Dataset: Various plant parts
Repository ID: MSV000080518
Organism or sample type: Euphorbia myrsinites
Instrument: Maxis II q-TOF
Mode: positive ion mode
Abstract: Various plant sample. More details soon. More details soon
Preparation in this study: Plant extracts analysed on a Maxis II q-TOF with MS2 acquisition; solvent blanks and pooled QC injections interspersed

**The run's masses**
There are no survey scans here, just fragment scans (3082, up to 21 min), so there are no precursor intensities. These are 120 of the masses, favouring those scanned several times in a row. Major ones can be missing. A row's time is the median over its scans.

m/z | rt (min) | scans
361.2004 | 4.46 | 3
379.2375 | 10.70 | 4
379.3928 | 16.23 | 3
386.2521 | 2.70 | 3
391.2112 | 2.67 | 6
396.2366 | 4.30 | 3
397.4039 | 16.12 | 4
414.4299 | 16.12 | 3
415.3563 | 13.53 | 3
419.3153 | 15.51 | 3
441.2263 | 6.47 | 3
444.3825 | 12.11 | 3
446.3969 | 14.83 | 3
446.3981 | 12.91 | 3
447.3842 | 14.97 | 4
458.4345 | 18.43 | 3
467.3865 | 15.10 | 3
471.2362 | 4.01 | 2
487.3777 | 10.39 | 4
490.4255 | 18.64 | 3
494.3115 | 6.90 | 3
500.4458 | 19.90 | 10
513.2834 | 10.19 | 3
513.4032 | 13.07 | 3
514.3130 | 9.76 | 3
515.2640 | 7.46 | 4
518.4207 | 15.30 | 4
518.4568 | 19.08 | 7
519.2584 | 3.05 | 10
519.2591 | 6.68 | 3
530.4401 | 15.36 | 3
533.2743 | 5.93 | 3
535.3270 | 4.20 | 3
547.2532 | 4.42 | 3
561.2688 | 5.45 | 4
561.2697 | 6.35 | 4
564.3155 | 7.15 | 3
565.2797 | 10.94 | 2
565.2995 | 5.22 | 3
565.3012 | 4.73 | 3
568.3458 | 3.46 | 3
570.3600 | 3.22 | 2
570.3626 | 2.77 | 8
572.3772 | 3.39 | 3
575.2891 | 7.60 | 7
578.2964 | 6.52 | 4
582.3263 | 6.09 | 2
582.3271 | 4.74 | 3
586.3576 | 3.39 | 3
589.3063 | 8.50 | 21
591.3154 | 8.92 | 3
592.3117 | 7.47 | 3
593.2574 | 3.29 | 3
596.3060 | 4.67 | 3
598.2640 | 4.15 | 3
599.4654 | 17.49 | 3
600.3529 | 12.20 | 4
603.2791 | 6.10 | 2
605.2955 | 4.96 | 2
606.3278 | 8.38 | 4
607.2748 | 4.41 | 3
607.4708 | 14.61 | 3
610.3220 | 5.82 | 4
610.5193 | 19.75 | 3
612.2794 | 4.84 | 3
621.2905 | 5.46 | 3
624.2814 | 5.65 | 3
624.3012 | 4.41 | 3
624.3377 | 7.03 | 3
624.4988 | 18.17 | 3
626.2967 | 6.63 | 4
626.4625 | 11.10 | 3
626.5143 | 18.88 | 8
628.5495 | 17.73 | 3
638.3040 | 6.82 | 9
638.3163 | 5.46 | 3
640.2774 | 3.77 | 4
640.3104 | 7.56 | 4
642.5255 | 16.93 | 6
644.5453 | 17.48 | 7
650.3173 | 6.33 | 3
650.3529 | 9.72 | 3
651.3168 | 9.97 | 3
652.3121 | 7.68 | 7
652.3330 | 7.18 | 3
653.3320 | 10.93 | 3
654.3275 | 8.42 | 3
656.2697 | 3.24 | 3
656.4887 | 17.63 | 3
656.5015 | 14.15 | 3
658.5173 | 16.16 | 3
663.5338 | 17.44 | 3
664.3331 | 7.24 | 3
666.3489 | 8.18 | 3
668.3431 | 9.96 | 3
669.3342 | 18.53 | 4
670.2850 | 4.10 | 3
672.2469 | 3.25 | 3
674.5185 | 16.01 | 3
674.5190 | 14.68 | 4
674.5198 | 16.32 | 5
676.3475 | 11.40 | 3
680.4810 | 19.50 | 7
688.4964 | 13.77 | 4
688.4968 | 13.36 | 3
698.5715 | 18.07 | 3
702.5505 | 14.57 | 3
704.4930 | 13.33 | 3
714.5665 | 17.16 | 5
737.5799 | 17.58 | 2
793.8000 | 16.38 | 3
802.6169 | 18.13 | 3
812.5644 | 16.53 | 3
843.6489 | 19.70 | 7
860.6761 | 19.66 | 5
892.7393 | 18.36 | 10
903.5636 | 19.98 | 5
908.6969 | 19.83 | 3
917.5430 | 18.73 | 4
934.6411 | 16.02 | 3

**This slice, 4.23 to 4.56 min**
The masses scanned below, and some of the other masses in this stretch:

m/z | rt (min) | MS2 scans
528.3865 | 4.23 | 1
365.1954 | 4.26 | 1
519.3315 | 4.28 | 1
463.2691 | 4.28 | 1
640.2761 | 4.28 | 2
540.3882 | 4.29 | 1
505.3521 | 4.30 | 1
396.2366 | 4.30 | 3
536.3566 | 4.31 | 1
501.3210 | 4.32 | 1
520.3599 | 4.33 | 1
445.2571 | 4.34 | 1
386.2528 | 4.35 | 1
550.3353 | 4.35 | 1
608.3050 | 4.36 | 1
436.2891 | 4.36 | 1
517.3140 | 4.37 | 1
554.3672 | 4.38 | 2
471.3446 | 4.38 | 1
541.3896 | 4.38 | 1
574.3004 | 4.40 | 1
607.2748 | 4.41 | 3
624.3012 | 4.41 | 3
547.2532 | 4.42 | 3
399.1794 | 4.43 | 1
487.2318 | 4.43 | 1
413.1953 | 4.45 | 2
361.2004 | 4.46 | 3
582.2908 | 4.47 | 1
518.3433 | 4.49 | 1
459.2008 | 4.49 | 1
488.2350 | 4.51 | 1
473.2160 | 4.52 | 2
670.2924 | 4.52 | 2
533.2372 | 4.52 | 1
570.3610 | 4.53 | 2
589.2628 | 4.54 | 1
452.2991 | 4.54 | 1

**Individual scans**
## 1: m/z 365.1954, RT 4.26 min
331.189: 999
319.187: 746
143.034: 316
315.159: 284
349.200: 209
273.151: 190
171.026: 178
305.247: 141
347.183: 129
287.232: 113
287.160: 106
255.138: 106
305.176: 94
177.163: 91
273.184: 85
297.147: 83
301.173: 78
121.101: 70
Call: Ion formula C20H29O6+; adduct and structure open.

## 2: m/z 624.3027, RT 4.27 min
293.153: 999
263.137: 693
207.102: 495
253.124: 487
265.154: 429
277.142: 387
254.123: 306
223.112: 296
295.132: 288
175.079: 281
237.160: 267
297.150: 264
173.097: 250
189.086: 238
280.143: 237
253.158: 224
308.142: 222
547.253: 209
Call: Ion formula probably C31H46NO12+. This scan alone may not settle the call. Confidence 0.68.
Annotated peaks:
  207.102 C12H15O3+
  253.158 C18H21O+
  254.123 C9H20NO7+
  277.142 C16H21O4+
  280.143 C19H20O2+•
  293.153 C20H21O2+
  295.132 C19H19O3+
  297.150 C22H19N+•
  308.142 C23H18N+
  547.253 C29H39O10+ (C2H7NO2 lost)

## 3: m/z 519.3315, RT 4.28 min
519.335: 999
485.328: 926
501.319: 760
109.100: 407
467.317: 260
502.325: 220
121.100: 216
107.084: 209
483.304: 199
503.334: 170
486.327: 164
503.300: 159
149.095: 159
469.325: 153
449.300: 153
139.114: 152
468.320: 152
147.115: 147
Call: Precursor loses H2O to 501.319. Fragments with one fitting formula: 109.100 C8H13+. Formula candidates: C31H43N4O3+ 0.17. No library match.

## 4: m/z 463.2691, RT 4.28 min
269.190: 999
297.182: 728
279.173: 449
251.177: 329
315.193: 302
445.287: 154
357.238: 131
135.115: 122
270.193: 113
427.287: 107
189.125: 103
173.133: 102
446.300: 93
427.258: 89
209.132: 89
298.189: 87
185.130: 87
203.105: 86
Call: Ion formula probably C26H39O7+. Another ion of the same compound would help confirm this.

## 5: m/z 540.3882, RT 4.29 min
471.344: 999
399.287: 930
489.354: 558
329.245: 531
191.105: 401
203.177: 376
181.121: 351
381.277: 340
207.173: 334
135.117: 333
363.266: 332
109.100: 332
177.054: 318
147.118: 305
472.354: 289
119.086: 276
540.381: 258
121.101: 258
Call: Ion C30H54NO7+, likely [M+NH4]+ of C30H50O7; structure open.

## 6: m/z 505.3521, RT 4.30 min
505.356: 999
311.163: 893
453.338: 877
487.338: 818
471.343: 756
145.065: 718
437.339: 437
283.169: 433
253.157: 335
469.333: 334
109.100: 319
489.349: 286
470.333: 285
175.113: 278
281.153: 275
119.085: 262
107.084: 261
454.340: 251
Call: Fragments with one fitting formula: 119.085 C9H11+, 109.100 C8H13+, 107.084 C8H11+. No confident formula. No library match.

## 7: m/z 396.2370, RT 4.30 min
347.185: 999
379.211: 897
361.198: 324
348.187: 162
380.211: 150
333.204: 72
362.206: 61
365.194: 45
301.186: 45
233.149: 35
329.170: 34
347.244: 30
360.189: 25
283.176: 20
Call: Ion C21H34NO6+, likely [M+NH4]+ of C21H30O6; structure open. Confidence 0.97.
Annotated peaks:
  333.204 C20H29O4+ (CH5NO2 lost)
  347.185 C20H27O5+
  361.198 C21H29O5+ (H2O + NH3 lost)
  365.194 C20H29O6+ (CH5N lost)
  379.211 C21H31O6+ (NH3 lost)

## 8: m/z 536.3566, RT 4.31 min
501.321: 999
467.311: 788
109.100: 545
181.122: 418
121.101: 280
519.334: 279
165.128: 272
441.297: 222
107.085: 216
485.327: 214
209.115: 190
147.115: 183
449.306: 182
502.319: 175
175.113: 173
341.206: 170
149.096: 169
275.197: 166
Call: Ion C30H50NO7+, likely [M+NH4]+ of C30H46O7; structure open. Confidence 0.93.
Annotated peaks:
  107.085 C8H11+
  109.100 C8H13+
  147.115 C11H15+
  149.096 C10H13O+
  165.128 C11H17O+
  181.122 C11H17O2+
  209.115 C12H17O3+
  441.297 C28H41O4+
  501.321 C30H45O6+ (H2O + NH3 lost)

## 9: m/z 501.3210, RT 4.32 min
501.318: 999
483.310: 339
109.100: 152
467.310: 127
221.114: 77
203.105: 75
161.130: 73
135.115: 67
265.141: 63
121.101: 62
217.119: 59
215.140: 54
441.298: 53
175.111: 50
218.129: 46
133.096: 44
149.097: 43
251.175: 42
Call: Ion formula probably C30H45O6+. Confidence 0.89.
Annotated peaks:
  109.100 C8H13+
  175.111 C12H15O+
  203.105 C13H15O2+
  218.129 C14H18O2+•
  265.141 C15H21O4+
  441.298 C28H41O4+ (C2H4O2 lost)
  483.310 C30H43O5+ (H2O lost)
  501.318 C30H45O6+ precursor

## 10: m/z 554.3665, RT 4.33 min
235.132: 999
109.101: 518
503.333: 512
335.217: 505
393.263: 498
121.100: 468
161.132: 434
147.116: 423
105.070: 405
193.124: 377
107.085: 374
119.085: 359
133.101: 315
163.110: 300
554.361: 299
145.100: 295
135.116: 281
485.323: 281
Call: Ion formula probably C30H52NO8+. Confidence 0.80.
Annotated peaks:
  105.070 C8H9+
  107.085 C8H11+
  109.101 C8H13+
  119.085 C9H11+
  135.116 C10H15+
  145.100 C11H13+
  147.116 C11H15+
  163.110 C11H15O+
  235.132 C14H19O3+
  393.263 C23H37O5+ (C7H15NO3 lost)
  554.361 C30H52NO8+ precursor

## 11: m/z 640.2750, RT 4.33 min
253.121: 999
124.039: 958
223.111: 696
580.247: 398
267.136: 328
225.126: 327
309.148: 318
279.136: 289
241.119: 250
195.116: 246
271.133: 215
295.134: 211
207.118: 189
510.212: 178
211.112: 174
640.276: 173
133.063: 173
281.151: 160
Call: Ion formula probably C34H42NO11+. Confidence 0.57.
Annotated peaks:
  124.039 C6H6NO2+
  133.063 C9H9O+
  195.116 C15H15+
  211.112 C15H15O+
  223.111 C16H15O+
  225.126 C16H17O+
  253.121 C17H17O2+
  267.136 C18H19O2+
  271.133 C17H19O3+
  279.136 C19H19O2+
  281.151 C19H21O2+
  295.134 C22H17N+•
  309.148 C20H21O3+
  510.212 C28H32NO8+ (C6H10O3 lost)
  640.276 C34H42NO11+ precursor

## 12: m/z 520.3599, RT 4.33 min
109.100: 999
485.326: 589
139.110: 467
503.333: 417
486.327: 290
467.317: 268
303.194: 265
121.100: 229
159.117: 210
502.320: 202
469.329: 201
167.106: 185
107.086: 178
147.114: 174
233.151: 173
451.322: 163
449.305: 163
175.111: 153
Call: Ion formula probably C30H50NO6+. This scan alone may not settle the call. Confidence 0.71.
Annotated peaks:
  107.086 C8H11+
  139.110 C9H15O+
  159.117 C12H15+
  167.106 C10H15O2+
  175.111 C12H15O+
  233.151 C15H21O2+
  303.194 C19H27O3+
  449.305 C30H41O3+
  485.326 C30H45O5+ (H2O + NH3 lost)
  503.333 C30H47O6+ (NH3 lost)

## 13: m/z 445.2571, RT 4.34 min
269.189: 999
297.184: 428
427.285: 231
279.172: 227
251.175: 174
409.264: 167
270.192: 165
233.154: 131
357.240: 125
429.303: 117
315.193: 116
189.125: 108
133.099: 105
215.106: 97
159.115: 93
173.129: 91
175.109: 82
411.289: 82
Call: Ion formula probably C26H37O6+. This scan alone may not settle the call. Confidence 0.77.
Annotated peaks:
  159.115 C12H15+
  215.106 C14H15O2+
  233.154 C15H21O2+
  269.189 C19H25O+ (C7H12O5 lost)
  279.172 C20H23O+ (C6H14O5 lost)
  297.184 C20H25O2+ (C6H12O4 lost)
  315.193 C20H27O3+ (C6H10O3 lost)
  357.240 C23H33O3+ (C3H4O3 lost)

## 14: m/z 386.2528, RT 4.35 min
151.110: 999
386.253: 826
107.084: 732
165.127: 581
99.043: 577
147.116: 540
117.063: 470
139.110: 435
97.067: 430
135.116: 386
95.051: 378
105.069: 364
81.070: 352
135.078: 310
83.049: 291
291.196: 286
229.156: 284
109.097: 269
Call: Ion formula probably C20H36NO6+.

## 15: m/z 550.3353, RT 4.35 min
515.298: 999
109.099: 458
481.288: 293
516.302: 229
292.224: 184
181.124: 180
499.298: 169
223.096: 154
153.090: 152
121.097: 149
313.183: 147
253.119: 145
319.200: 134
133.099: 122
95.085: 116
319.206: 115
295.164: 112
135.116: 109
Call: Ion formula probably C30H48NO8+.

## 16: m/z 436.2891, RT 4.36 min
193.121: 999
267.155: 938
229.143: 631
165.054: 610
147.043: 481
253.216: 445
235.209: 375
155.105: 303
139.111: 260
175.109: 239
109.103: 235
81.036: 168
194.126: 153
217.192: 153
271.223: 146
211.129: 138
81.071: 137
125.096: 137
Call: Fragments with one fitting formula: 125.096 C8H13O+. No confident formula. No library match.

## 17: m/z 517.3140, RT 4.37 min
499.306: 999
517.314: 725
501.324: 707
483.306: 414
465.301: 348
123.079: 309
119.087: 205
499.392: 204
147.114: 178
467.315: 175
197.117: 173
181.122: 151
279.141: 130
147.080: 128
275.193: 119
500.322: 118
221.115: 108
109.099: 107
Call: Ion formula probably C30H45O7+.

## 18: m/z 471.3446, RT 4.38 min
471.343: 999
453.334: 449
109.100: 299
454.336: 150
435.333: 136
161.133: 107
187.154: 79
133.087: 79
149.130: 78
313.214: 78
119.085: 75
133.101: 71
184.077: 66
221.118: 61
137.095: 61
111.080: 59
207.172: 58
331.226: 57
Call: Ion C30H47O4+, likely [M+H]+ of C30H46O4; structure open. Confidence 0.78.
Candidates for C30H46O4 [M+H]+, with the chance of each:
  CC(=CCCC(CO)C1CCC2(C)C3=C(CCC12C)C1(C)CCC(=O)C(C)(C)C1CC3)C(=O)O, p=0.22
  other, p=0.78
Annotated peaks:
  109.100 C8H13+
  111.080 C7H11O+
  119.085 C9H11+
  137.095 C9H13O+
  207.172 C14H23O+
  313.214 C21H29O2+ (C9H18O2 lost)
  331.226 C21H31O3+ (C9H16O lost)
  453.334 C30H45O3+ (H2O lost)
  471.343 C30H47O4+ precursor

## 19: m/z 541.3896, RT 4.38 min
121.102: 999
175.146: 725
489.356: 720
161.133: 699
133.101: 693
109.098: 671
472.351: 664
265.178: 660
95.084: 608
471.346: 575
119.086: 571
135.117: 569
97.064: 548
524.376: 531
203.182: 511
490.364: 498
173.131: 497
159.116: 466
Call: Fragments with one fitting formula: 159.116 C12H15+, 135.117 C10H15+, 119.086 C9H11+, 95.084 C7H11+. No confident formula. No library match.

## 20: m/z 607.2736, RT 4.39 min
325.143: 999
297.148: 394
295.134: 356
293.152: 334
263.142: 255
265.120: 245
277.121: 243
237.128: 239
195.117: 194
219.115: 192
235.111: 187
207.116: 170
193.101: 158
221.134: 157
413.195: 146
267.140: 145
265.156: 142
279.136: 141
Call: Ion C31H43O12+, likely [M+H]+ of C31H42O12; structure open. Confidence 0.94.
Annotated peaks:
  193.101 C15H13+
  195.117 C15H15+
  207.116 C16H15+
  219.115 C17H15+
  235.111 C17H15O+
  263.142 C19H19O+
  265.120 C18H17O2+
  265.156 C19H21O+
  277.121 C19H17O2+
  279.136 C19H19O2+
  293.152 C20H21O2+
  297.148 C19H21O3+
  325.143 C20H21O4+
  413.195 C24H29O6+ (C7H14O6 lost)

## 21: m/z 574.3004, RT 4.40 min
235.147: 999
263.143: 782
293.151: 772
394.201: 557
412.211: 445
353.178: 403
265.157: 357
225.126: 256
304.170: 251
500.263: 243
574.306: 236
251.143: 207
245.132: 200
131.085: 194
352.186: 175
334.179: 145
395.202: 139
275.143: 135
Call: Ion formula probably C31H44NO9+. This scan alone may not settle the call. Confidence 0.86.
Annotated peaks:
  131.085 C10H11+
  225.126 C16H17O+
  235.147 C18H19+
  245.132 C19H17+
  251.143 C18H19O+
  263.143 C19H19O+
  265.157 C19H21O+
  275.143 C20H19O+
  293.151 C20H21O2+
  334.179 C22H24NO2+
  352.186 C19H28O6+•
  353.178 C15H29O9+
  394.201 C24H28NO4+ (C7H16O5 lost)
  412.211 C24H30NO5+ (C7H14O4 lost)
  500.263 C28H38NO7+ (C3H6O2 lost)

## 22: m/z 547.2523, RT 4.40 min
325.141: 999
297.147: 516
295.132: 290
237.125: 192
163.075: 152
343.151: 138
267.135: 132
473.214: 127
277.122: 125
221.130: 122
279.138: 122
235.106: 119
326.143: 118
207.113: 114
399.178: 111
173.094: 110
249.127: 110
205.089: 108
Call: Ion formula C29H39O10+; adduct and structure open. Confidence 0.99.
Annotated peaks:
  163.075 C10H11O2+
  249.127 C18H17O+
  277.122 C19H17O2+
  279.138 C19H19O2+
  295.132 C19H19O3+
  297.147 C19H21O3+
  325.141 C20H21O4+
  343.151 C20H23O5+
  399.178 C23H27O6+ (C6H12O4 lost)
  473.214 C26H33O8+ (C3H6O2 lost)

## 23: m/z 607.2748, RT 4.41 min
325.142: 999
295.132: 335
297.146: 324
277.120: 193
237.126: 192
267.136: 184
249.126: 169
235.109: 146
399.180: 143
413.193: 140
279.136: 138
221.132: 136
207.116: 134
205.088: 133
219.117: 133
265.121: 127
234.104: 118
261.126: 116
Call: Ion C31H43O12+, likely [M+H]+ of C31H42O12; structure open. Confidence 0.95.
Annotated peaks:
  207.116 C16H15+
  219.117 C17H15+
  221.132 C17H17+
  234.104 C17H14O+•
  237.126 C17H17O+
  249.126 C18H17O+
  261.126 C19H17O+
  265.121 C18H17O2+
  267.136 C18H19O2+
  277.120 C19H17O2+
  279.136 C19H19O2+
  295.132 C19H19O3+
  297.146 C19H21O3+
  325.142 C20H21O4+
  399.180 C23H27O6+
  413.193 C24H29O6+ (C7H14O6 lost)

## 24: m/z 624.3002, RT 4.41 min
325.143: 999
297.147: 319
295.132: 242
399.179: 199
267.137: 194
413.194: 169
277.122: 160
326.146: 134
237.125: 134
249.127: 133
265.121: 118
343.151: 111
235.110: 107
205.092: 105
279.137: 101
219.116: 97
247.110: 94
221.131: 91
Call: Appears at about the same time as scan 20, and together they fit one molecule, C31H42O12, as [M+H]+ there and [M+NH4]+ here. The ion is then C31H46NO12+.
Annotated peaks:
  219.116 C17H15+
  221.131 C17H17+
  235.110 C17H15O+
  237.125 C17H17O+
  247.110 C18H15O+
  249.127 C18H17O+
  265.121 C18H17O2+
  267.137 C18H19O2+
  277.122 C19H17O2+
  279.137 C19H19O2+
  295.132 C19H19O3+
  297.147 C19H21O3+
  325.143 C20H21O4+
  343.151 C20H23O5+
  399.179 C23H27O6+
  413.194 C24H29O6+

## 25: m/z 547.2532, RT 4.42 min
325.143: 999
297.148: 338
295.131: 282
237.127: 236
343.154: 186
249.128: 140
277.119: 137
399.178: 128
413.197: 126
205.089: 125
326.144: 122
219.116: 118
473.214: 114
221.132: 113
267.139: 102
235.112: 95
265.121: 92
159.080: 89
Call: Ion formula C29H39O10+; adduct and structure open. Confidence 0.99.
Annotated peaks:
  159.080 C11H11O+
  219.116 C17H15+
  221.132 C17H17+
  237.127 C17H17O+
  265.121 C18H17O2+
  277.119 C19H17O2+
  295.131 C19H19O3+
  297.148 C19H21O3+
  325.143 C20H21O4+
  343.154 C20H23O5+
  399.178 C23H27O6+ (C6H12O4 lost)
  473.214 C26H33O8+ (C3H6O2 lost)

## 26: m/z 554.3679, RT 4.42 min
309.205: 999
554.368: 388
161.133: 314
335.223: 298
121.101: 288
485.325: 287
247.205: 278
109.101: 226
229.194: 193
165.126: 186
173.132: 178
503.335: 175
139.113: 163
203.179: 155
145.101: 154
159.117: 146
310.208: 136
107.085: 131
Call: Ion formula probably C30H52NO8+. Confidence 0.84.
Annotated peaks:
  107.085 C8H11+
  109.101 C8H13+
  145.101 C11H13+
  165.126 C11H17O+
  173.132 C13H17+
  203.179 C15H23+
  229.194 C17H25+
  247.205 C17H27O+
  309.205 C18H29O4+
  554.368 C30H52NO8+ precursor

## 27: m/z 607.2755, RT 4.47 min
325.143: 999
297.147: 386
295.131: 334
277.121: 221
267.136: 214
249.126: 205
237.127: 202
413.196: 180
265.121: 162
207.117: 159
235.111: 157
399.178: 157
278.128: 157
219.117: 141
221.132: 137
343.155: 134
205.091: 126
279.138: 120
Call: Ion C31H43O12+, likely [M+H]+ of C31H42O12; structure open. Confidence 0.95.
Annotated peaks:
  219.117 C17H15+
  221.132 C17H17+
  235.111 C17H15O+
  237.127 C17H17O+
  249.126 C18H17O+
  265.121 C18H17O2+
  267.136 C18H19O2+
  277.121 C19H17O2+
  278.128 C19H18O2+•
  279.138 C19H19O2+
  295.131 C19H19O3+
  297.147 C19H21O3+
  325.143 C20H21O4+
  399.178 C23H27O6+
  413.196 C24H29O6+ (C7H14O6 lost)

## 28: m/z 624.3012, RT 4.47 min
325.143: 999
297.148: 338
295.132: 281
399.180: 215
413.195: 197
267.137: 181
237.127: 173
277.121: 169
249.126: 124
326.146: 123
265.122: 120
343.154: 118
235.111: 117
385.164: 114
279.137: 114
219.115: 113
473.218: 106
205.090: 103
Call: Appears at about the same time as scan 20, and together they fit one molecule, C31H42O12, as [M+H]+ there and [M+NH4]+ here. The ion is then C31H46NO12+.
Annotated peaks:
  219.115 C17H15+
  235.111 C17H15O+
  237.127 C17H17O+
  249.126 C18H17O+
  265.122 C18H17O2+
  267.137 C18H19O2+
  277.121 C19H17O2+
  279.137 C19H19O2+
  295.132 C19H19O3+
  297.148 C19H21O3+
  325.143 C20H21O4+
  343.154 C20H23O5+
  385.164 C22H25O6+
  399.180 C23H27O6+
  413.195 C24H29O6+
  473.218 C29H31NO5+•

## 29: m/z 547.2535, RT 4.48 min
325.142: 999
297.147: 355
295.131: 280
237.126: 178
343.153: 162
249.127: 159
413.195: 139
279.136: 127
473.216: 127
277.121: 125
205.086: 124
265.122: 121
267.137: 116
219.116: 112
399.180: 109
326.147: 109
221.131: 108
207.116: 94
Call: Ion formula C29H39O10+; adduct and structure open. Confidence 0.99.
Annotated peaks:
  207.116 C16H15+
  219.116 C17H15+
  221.131 C17H17+
  237.126 C17H17O+
  249.127 C18H17O+
  265.122 C18H17O2+
  267.137 C18H19O2+
  277.121 C19H17O2+
  279.136 C19H19O2+
  295.131 C19H19O3+
  297.147 C19H21O3+
  325.142 C20H21O4+
  343.153 C20H23O5+
  399.180 C23H27O6+ (C6H12O4 lost)
  413.195 C24H29O6+ (C5H10O4 lost)
  473.216 C26H33O8+ (C3H6O2 lost)

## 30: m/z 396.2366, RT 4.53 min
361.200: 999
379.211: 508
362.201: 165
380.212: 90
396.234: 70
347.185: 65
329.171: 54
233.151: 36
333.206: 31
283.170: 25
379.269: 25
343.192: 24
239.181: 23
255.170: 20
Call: Ion C21H34NO6+, likely [M+NH4]+ of C21H30O6; structure open. Confidence 0.96.
Annotated peaks:
  347.185 C20H27O5+
  361.200 C21H29O5+ (H2O + NH3 lost)
  379.211 C21H31O6+ (NH3 lost)
  396.234 C21H34NO6+ precursor

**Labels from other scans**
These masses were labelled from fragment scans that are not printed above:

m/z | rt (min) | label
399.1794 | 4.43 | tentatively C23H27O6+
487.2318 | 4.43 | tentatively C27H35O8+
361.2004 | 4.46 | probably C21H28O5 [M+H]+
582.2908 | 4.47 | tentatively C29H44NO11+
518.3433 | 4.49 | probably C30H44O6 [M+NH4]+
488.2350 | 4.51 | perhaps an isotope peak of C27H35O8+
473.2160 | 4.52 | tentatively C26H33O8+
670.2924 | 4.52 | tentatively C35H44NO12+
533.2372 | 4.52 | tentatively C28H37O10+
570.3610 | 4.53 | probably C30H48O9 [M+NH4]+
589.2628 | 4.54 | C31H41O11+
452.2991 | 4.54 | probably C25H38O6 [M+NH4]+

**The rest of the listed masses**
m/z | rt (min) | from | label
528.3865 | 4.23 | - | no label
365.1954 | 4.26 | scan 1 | probably C20H29O6+
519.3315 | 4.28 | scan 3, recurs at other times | no label (perhaps background, or a peak's tail)
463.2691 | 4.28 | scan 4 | tentatively C26H39O7+
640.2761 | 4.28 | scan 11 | tentatively C34H42NO11+
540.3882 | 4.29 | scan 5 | probably C30H50O7 [M+NH4]+
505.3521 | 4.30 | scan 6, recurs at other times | no label (perhaps background, or a peak's tail)
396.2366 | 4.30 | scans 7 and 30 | probably C21H30O6 [M+NH4]+
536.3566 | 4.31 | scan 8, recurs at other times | probably C30H46O7 [M+NH4]+ (perhaps background, or a peak's tail)
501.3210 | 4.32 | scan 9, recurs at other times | tentatively C30H45O6+ (perhaps background, or a peak's tail)
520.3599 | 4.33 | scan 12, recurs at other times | tentatively C30H50NO6+ (perhaps background, or a peak's tail)
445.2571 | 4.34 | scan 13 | tentatively C26H37O6+
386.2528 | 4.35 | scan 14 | tentatively C20H36NO6+
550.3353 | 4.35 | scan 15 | tentatively C30H48NO8+
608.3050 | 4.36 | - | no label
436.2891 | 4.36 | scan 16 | no label
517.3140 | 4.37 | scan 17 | tentatively C30H45O7+
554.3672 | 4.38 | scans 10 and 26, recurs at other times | tentatively C30H52NO8+ (perhaps background, or a peak's tail)
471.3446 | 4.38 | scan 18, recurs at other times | probably C30H46O4 [M+H]+ (perhaps background, or a peak's tail)
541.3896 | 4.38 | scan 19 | no label
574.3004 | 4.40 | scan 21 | tentatively C31H44NO9+
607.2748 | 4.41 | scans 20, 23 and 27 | probably C31H42O12 [M+H]+
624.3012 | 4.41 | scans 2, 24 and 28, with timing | probably [M+NH4]+ of the molecule that gives 607.2748 (C31H42O12)
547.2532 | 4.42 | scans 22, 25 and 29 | C29H39O10+
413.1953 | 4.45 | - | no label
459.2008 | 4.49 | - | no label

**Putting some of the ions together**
- At 4.41 min, 2 masses probably come from one molecule, C31H42O12: 607.2748 [M+H]+ and 624.3012 [M+NH4]+.